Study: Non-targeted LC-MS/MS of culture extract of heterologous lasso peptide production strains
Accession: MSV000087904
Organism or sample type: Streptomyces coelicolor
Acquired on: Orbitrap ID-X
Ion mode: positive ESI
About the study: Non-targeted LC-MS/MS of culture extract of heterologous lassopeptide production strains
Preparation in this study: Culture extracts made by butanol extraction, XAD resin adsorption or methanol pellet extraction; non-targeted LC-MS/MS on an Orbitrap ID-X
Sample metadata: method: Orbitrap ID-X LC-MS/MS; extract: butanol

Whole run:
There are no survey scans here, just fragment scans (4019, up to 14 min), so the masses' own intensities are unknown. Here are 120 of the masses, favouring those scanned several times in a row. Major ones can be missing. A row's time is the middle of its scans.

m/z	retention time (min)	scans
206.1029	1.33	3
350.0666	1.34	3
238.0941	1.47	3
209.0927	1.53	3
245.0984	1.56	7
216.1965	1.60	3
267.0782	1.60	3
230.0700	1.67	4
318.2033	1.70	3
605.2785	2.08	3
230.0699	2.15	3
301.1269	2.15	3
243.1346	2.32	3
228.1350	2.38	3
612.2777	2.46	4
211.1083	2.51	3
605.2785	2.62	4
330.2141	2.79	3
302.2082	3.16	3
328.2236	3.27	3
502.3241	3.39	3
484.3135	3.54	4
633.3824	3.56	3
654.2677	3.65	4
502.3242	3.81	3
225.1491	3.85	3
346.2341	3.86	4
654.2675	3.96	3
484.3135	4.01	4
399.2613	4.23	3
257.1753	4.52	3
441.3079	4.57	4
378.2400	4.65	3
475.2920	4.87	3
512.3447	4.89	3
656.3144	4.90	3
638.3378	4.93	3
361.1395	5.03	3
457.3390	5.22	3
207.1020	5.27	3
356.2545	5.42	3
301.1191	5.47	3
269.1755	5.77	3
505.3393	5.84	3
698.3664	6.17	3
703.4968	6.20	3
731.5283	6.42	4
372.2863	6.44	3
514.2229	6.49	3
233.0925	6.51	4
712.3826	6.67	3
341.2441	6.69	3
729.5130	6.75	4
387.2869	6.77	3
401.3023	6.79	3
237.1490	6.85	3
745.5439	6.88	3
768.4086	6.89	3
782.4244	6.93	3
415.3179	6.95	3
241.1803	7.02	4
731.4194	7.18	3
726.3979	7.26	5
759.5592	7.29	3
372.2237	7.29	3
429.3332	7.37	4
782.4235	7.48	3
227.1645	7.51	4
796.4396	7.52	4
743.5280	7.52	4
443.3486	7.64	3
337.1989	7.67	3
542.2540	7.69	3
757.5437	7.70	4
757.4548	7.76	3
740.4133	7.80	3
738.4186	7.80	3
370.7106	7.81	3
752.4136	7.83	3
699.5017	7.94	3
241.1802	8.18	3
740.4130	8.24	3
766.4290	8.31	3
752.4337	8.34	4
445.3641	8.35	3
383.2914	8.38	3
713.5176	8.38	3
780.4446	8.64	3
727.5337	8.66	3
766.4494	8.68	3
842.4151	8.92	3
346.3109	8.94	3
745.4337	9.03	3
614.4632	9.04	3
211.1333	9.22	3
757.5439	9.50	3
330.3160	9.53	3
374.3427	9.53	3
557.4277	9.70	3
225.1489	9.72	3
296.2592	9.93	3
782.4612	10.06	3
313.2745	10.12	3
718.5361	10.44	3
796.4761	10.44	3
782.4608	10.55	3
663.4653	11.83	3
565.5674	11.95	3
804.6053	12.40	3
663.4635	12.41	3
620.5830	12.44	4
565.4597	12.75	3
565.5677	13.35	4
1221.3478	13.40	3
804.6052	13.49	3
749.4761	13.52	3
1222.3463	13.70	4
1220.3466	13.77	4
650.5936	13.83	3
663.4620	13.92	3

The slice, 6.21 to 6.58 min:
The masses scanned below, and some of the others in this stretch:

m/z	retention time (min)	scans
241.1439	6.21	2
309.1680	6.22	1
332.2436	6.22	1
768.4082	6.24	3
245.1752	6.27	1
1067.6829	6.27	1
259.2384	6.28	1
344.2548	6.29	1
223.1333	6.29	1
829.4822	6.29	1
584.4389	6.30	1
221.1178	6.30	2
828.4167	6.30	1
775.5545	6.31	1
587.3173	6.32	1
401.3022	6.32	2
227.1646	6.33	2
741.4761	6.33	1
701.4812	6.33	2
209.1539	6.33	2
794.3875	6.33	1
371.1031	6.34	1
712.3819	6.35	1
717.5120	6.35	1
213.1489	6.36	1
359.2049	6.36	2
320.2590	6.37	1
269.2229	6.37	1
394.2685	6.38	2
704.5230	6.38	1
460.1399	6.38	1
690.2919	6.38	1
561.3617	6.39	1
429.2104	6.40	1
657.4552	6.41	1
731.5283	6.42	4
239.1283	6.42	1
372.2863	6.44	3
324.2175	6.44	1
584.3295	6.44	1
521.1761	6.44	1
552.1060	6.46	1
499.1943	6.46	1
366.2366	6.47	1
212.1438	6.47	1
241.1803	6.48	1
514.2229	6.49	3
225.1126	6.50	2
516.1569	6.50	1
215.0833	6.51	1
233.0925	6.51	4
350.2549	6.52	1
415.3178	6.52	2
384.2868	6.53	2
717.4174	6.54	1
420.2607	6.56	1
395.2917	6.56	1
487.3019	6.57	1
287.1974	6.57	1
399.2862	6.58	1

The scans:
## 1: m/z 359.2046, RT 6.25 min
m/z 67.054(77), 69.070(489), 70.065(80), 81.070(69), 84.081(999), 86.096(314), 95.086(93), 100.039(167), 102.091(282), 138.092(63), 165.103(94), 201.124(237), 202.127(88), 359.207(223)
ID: Low-mass fragments fit 165.103 C9H13N2O+, 138.092 C8H12NO+, 102.091 C5H12NO+, 100.039 C4H6NO2+, 95.086 C7H11+, 86.096 C5H12N+, 84.081 C5H10N+, 81.070 C6H9+, 70.065 C4H8N+, 69.070 C5H9+, 67.054 C5H7+. Often a marker: 86.096 (leucine or isoleucine immonium), 84.081 (lysine or pipecolate immonium); isomers are possible. Ranked ion formulas (unconfirmed): C14H27N6O5+, score 0.32.

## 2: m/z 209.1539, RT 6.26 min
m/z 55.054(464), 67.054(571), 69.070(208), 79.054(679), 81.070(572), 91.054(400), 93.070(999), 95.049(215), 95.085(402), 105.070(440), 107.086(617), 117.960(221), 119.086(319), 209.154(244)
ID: Ion formula C13H21O2+; adduct and structure open.
Peaks:
- 209.154 C13H21O2+ (precursor)
- 119.086 C9H11+ (C4H10O2 lost)
- 107.086 C8H11+
- 105.070 C8H9+
- 95.085 C7H11+
- 95.049 C6H7O+
- 93.070 C7H9+
- 91.054 C7H7+
- 81.070 C6H9+
- 79.054 C6H7+
- 69.070 C5H9+
- 67.054 C5H7+
- 55.054 C4H7+

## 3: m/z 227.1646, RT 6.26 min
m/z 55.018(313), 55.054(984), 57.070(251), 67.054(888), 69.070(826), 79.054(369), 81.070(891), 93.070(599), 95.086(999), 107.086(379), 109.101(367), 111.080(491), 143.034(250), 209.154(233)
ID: Level 3: related to the [M+H]+ ion of Jasmonic acid, CCC=CCC1C(=O)CCC1CC(=O)O, with +CH4 (+16.0313 Da). So [M+H]+ of C13H22O3. The scaffold is a hypothesis.
Peaks:
- 111.080 C7H11O+
- 109.101 C8H13+
- 107.086 C8H11+
- 95.086 C7H11+
- 93.070 C7H9+
- 81.070 C6H9+
- 79.054 C6H7+
- 69.070 C5H9+
- 67.054 C5H7+
- 57.070 C4H9+
- 55.054 C4H7+
- 55.018 C3H3O+

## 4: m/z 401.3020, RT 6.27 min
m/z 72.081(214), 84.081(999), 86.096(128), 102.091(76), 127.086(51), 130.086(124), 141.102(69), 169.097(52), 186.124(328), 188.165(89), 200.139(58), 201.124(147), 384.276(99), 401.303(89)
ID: C21H41N2O5+; most likely C21H40N2O5 as [M+H]+. No structure assigned. Class: Carboxylic acids and derivatives.
Candidates for C21H40N2O5 [M+H]+, with the chance of each:
- 0.13 NCCCCC(NC(=O)CCCCCCCCCCCCCC(=O)O)C(=O)O (in silico)
- 0.03 CCCCCCCCCCCC(=O)OCCC(=O)NC(CCCCN)C(=O)O (in silico)
- 0.84 something else
Peaks:
- 401.303 C21H41N2O5+ (precursor)
- 384.276 C21H38NO5+ (NH3 lost)
- 201.124 C9H17N2O3+
- 188.165 C10H22NO2+
- 169.097 C8H13N2O2+
- 141.102 C7H13N2O+
- 130.086 C6H12NO2+
- 127.086 C6H11N2O+
- 102.091 C5H12NO+
- 86.096 C5H12N+
- 84.081 C5H10N+
- 72.081 C4H10N+

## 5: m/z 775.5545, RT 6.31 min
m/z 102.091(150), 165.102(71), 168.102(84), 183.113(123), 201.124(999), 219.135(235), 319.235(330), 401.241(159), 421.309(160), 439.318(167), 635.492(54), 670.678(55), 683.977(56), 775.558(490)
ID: Low-mass fragments fit 168.102 C9H14NO2+, 165.102 C9H13N2O+, 102.091 C5H12NO+.

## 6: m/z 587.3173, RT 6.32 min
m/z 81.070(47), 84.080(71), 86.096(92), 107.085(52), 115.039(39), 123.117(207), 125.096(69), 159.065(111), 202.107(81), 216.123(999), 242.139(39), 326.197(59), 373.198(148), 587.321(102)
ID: Low-mass fragments fit 125.096 C8H13O+, 123.117 C9H15+, 107.085 C8H11+, 86.096 C5H12N+, 84.080 C5H10N+. Ranked ion formulas (unconfirmed): C28H47N2O11+, score 0.20.

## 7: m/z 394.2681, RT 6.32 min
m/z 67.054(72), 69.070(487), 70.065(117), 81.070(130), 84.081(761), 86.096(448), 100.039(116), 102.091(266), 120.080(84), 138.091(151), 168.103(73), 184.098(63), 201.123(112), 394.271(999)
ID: Low-mass fragments fit 138.091 C8H12NO+, 120.080 C8H10N+, 102.091 C5H12NO+, 100.039 C4H6NO2+, 86.096 C5H12N+, 84.081 C5H10N+, 81.070 C6H9+, 70.065 C4H8N+, 69.070 C5H9+, 67.054 C5H7+. Often a marker: 86.096 (leucine or isoleucine immonium), 84.081 (lysine or pipecolate immonium), 70.065 (proline immonium); isomers are possible.

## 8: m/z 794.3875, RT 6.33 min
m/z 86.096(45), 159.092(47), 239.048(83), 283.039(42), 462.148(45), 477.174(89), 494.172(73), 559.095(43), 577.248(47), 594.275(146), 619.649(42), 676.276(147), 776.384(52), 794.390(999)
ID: Low-mass fragments fit 159.092 C10H11N2+, 86.096 C5H12N+. Often a marker: 159.092 (tryptophan immonium), 86.096 (leucine or isoleucine immonium); isomers are possible.

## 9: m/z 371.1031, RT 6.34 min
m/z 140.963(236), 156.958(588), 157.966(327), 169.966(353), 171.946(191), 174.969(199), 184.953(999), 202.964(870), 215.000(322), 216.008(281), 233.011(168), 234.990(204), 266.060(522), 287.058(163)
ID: Probably not a sample metabolite as such: iron adduct ion, FeC15H25NO6+.

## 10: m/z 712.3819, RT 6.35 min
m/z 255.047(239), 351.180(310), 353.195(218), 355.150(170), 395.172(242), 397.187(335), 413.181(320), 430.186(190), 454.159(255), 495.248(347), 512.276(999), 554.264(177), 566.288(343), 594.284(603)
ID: Ranked ion formulas (unconfirmed): C38H54N3O10+, score 0.09.

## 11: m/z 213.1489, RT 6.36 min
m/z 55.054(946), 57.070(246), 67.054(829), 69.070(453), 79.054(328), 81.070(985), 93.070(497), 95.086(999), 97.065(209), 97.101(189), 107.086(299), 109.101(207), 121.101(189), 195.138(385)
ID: Ion formula C12H21O3+; adduct and structure open.
Peaks:
- 195.138 C12H19O2+ (H2O lost)
- 121.101 C9H13+ (C3H8O3 lost)
- 109.101 C8H13+
- 107.086 C8H11+
- 97.101 C7H13+
- 97.065 C6H9O+
- 95.086 C7H11+
- 93.070 C7H9+
- 81.070 C6H9+
- 79.054 C6H7+
- 69.070 C5H9+
- 67.054 C5H7+
- 57.070 C4H9+
- 55.054 C4H7+

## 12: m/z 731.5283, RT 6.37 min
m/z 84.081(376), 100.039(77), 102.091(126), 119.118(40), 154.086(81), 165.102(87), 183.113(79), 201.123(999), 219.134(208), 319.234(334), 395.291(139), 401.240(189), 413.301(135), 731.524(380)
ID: Ion formula probably C36H71N6O9+.
Peaks:
- 731.524 C36H71N6O9+ (precursor)
- 413.301 C22H41N2O5+
- 401.240 C18H33N4O6+
- 319.234 C14H31N4O4+
- 219.134 C9H19N2O4+
- 201.123 C9H17N2O3+
- 183.113 C9H15N2O2+
- 165.102 C9H13N2O+
- 154.086 C8H12NO2+
- 119.118 C5H15N2O+
- 102.091 C5H12NO+
- 100.039 C4H6NO2+
- 84.081 C5H10N+

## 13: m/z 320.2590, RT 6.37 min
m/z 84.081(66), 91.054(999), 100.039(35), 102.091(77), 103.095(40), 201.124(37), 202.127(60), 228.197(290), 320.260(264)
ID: C20H34NO2+; most likely C20H33NO2 as [M+H]+. No structure assigned.
Candidates, with the chance of each:
- 0.14 CC1CC(C)(C)OC(C(C)(C)C[N+](C)(C)Cc2ccccc2)O1 as [M]+
- 0.06 benzyl N-dodecylcarbamate, CCCCCCCCCCCCNC(=O)OCc1ccccc1 as [M+H]+
- 0.80 something else
Peaks:
- 320.260 C20H34NO2+ (precursor)
- 228.197 C13H26NO2+ (C7H8 lost)
- 102.091 C5H12NO+
- 91.054 C7H7+
- 84.081 C5H10N+

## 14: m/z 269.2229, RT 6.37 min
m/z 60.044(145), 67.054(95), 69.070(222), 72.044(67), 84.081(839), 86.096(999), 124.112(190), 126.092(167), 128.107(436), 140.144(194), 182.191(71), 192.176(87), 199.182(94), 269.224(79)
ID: Ion formula probably C15H29N2O2+. Another ion of the same compound would help confirm this.
Peaks:
- 269.224 C15H29N2O2+ (precursor)
- 199.182 C11H23N2O+ (C4H6O lost)
- 192.176 C13H22N+ (C2H7NO2 lost)
- 182.191 C12H24N+ (C3H5NO2 lost)
- 140.144 C9H18N+
- 128.107 C7H14NO+
- 126.092 C7H12NO+
- 124.112 C8H14N+
- 86.096 C5H12N+
- 84.081 C5H10N+
- 72.044 C3H6NO+
- 69.070 C5H9+
- 67.054 C5H7+
- 60.044 C2H6NO+

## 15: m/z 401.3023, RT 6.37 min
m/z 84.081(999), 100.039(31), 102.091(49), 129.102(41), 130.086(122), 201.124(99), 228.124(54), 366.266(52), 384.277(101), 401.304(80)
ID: C21H41N2O5+; most likely C21H40N2O5 as [M+H]+. No structure assigned.
Candidates for C21H40N2O5 [M+H]+, with the chance of each:
- 0.13 NCCCCC(NC(=O)CCCCCCCCCCCCCC(=O)O)C(=O)O (in silico)
- 0.03 CCCCCCCCCCCC(=O)OCCC(=O)NC(CCCCN)C(=O)O (in silico)
- 0.84 something else
Peaks:
- 401.304 C21H41N2O5+ (precursor)
- 201.124 C9H17N2O3+
- 130.086 C6H12NO2+
- 129.102 C6H13N2O+
- 102.091 C5H12NO+
- 84.081 C5H10N+

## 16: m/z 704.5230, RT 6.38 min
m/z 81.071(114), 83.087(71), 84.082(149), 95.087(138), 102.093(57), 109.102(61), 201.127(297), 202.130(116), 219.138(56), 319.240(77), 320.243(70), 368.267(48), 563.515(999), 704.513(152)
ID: C38H75NO8P+; most likely C38H71O8P as [M+NH4]+. No structure assigned. Class: Glycerophospholipids.
Peaks:
- 563.515 C33H72O4P+
- 320.243 C16H34NO5+
- 319.240 C17H36O3P+
- 219.138 C14H19O2+
- 201.127 C14H17O+
- 109.102 C8H13+

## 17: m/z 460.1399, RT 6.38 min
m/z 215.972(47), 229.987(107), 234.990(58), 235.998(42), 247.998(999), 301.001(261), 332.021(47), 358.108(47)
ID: Ranked ion formulas (unconfirmed): C18H26N3O9S+, score 0.28.

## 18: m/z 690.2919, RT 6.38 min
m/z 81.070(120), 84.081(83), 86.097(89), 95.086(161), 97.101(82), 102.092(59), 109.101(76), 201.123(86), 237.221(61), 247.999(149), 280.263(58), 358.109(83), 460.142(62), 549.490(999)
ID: Low-mass fragments fit 109.101 C8H13+, 102.092 C5H12NO+, 97.101 C7H13+, 95.086 C7H11+, 86.097 C5H12N+, 84.081 C5H10N+, 81.070 C6H9+.

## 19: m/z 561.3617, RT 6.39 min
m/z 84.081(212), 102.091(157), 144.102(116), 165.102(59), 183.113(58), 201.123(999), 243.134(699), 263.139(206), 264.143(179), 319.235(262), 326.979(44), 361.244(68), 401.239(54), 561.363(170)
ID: Putatively deferoxamine (C25H48N6O8, [M+H]+): CC(=O)N(O)CCCCCNC(=O)CCC(=O)N(O)CCCCCNC(=O)CCC(=O)N(O)CCCCCN.
Peaks:
- 561.363 C25H49N6O8+ (precursor)
- 401.239 C18H33N4O6+
- 361.244 C16H33N4O5+
- 319.235 C14H31N4O4+
- 201.123 C9H17N2O3+
- 183.113 C9H15N2O2+
- 165.102 C9H13N2O+
- 144.102 C7H14NO2+
- 102.091 C5H12NO+
- 84.081 C5H10N+

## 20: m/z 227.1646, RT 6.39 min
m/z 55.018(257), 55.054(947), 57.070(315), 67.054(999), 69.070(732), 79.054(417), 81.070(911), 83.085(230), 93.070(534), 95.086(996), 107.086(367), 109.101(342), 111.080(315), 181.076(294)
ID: C13H23O3+; most likely C13H22O3 as [M+H]+. No structure assigned.
Peaks:
- 111.080 C7H11O+
- 109.101 C8H13+
- 107.086 C8H11+
- 95.086 C7H11+
- 93.070 C7H9+
- 83.085 C6H11+
- 81.070 C6H9+
- 79.054 C6H7+
- 69.070 C5H9+
- 67.054 C5H7+
- 57.070 C4H9+
- 55.054 C4H7+
- 55.018 C3H3O+

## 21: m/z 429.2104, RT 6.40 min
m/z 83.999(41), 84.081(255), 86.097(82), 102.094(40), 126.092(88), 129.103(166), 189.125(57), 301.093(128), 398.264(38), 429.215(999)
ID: Low-mass fragments fit 126.092 C7H12NO+, 86.097 C5H12N+, 84.081 C5H10N+. Often a marker: 86.097 (leucine or isoleucine immonium), 84.081 (lysine or pipecolate immonium); isomers are possible.

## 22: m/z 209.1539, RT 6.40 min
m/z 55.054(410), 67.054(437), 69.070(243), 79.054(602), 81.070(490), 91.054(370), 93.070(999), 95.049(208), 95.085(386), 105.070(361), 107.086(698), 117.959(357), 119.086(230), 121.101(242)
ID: Ion formula C13H21O2+; adduct and structure open.
Peaks:
- 121.101 C9H13+ (C4H8O2 lost)
- 119.086 C9H11+ (C4H10O2 lost)
- 107.086 C8H11+
- 105.070 C8H9+
- 95.085 C7H11+
- 95.049 C6H7O+
- 93.070 C7H9+
- 91.054 C7H7+
- 81.070 C6H9+
- 79.054 C6H7+
- 69.070 C5H9+
- 67.054 C5H7+
- 55.054 C4H7+

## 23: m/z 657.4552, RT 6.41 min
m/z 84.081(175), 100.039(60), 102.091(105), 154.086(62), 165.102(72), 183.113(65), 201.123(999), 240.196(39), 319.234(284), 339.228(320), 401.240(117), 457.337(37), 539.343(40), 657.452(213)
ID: Low-mass fragments fit 165.102 C9H13N2O+, 154.086 C8H12NO2+, 102.091 C5H12NO+, 100.039 C4H6NO2+, 84.081 C5H10N+. Often a marker: 84.081 (lysine or pipecolate immonium); isomers are possible. Ranked ion formulas (unconfirmed): C32H61N6O8+, score 0.28.

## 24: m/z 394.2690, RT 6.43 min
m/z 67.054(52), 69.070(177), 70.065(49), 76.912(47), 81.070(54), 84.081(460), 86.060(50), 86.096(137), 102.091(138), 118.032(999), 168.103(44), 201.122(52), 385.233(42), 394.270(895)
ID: Ion formula C19H37N3NaO4+; adduct and structure open. Another ion of the same compound would help confirm this.

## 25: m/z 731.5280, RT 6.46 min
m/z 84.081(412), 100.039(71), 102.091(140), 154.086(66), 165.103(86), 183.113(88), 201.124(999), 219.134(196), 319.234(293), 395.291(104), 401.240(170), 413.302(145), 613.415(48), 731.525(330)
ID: Ion formula probably C36H71N6O9+.
Peaks:
- 731.525 C36H71N6O9+ (precursor)
- 613.415 C31H57N4O8+
- 413.302 C22H41N2O5+
- 401.240 C18H33N4O6+
- 319.234 C14H31N4O4+
- 219.134 C9H19N2O4+
- 201.124 C9H17N2O3+
- 183.113 C9H15N2O2+
- 165.103 C9H13N2O+
- 154.086 C8H12NO2+
- 102.091 C5H12NO+
- 100.039 C4H6NO2+
- 84.081 C5H10N+

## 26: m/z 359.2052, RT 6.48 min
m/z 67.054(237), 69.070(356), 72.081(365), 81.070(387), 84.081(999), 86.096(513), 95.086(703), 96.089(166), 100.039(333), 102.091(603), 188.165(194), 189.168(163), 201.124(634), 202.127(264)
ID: Low-mass fragments fit 102.091 C5H12NO+, 100.039 C4H6NO2+, 95.086 C7H11+, 86.096 C5H12N+, 84.081 C5H10N+, 81.070 C6H9+, 72.081 C4H10N+, 69.070 C5H9+, 67.054 C5H7+. Often a marker: 86.096 (leucine or isoleucine immonium), 84.081 (lysine or pipecolate immonium); isomers are possible.

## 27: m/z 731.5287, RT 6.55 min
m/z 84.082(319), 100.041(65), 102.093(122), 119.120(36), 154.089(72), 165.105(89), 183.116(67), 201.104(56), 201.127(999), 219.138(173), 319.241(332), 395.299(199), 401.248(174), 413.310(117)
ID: Ion formula probably C36H71N6O9+.
Peaks:
- 413.310 C16H41N6O6+
- 219.138 C14H19O2+
- 201.127 C14H17O+
- 183.116 C14H15+

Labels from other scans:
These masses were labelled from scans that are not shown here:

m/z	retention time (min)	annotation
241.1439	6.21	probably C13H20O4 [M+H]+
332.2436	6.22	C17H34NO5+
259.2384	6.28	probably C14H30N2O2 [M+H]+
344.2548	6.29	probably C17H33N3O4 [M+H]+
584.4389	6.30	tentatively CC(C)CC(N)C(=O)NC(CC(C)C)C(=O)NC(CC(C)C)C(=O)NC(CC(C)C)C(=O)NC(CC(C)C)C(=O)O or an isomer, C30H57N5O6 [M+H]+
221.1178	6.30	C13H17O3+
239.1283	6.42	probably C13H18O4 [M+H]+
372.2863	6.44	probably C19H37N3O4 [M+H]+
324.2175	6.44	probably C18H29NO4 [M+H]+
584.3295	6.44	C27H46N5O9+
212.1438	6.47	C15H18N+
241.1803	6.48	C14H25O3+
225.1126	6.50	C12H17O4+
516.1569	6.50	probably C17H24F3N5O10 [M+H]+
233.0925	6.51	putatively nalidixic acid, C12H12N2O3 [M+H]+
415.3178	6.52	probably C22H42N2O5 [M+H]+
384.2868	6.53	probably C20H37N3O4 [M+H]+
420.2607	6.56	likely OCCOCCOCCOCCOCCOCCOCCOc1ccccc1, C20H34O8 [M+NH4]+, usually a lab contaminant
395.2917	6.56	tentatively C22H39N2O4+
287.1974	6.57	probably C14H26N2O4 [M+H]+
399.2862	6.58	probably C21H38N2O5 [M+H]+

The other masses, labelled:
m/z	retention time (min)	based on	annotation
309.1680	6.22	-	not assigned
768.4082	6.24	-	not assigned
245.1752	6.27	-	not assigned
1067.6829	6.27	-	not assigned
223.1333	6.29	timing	probably [M+H-H2O]+ of the molecule that gives 241.1439 (C13H20O4)
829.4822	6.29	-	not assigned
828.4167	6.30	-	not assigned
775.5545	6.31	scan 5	not assigned
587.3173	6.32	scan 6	not assigned
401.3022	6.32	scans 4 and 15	probably C21H40N2O5 [M+H]+
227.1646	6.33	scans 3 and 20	probably C13H22O3 [M+H]+
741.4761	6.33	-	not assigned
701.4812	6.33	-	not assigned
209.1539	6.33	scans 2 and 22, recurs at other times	C13H21O2+ (perhaps background, or a peak's tail)
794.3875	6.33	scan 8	not assigned
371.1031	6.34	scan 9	probably an iron adduct ion
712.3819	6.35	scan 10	not assigned
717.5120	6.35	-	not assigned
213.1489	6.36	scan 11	C12H21O3+
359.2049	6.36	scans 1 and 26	not assigned
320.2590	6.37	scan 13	probably C20H33NO2 [M+H]+
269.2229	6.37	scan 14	tentatively C15H29N2O2+
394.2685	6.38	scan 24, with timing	probably [M+Na]+ of the molecule that gives 372.2863 (C19H37N3O4)
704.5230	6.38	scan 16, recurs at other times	probably C38H71O8P [M+NH4]+ (perhaps background, or a peak's tail)
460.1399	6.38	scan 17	not assigned
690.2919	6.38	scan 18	not assigned
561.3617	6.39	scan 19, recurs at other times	putatively deferoxamine, C25H48N6O8 [M+H]+ (perhaps background, or a peak's tail)
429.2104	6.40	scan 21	not assigned
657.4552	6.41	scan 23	not assigned
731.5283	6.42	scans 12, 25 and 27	tentatively C36H71N6O9+
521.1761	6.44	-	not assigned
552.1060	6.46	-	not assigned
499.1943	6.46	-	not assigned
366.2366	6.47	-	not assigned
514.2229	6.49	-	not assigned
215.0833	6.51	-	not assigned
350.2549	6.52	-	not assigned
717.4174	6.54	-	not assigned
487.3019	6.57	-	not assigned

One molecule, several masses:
- At 6.21 min, 2 masses probably come from one molecule, C13H20O4: 241.1439 [M+H]+ and 223.1333 [M+H-H2O]+.
- At 6.44 min, 2 masses probably come from one molecule, C19H37N3O4: 372.2863 [M+H]+ and 394.2685 [M+Na]+.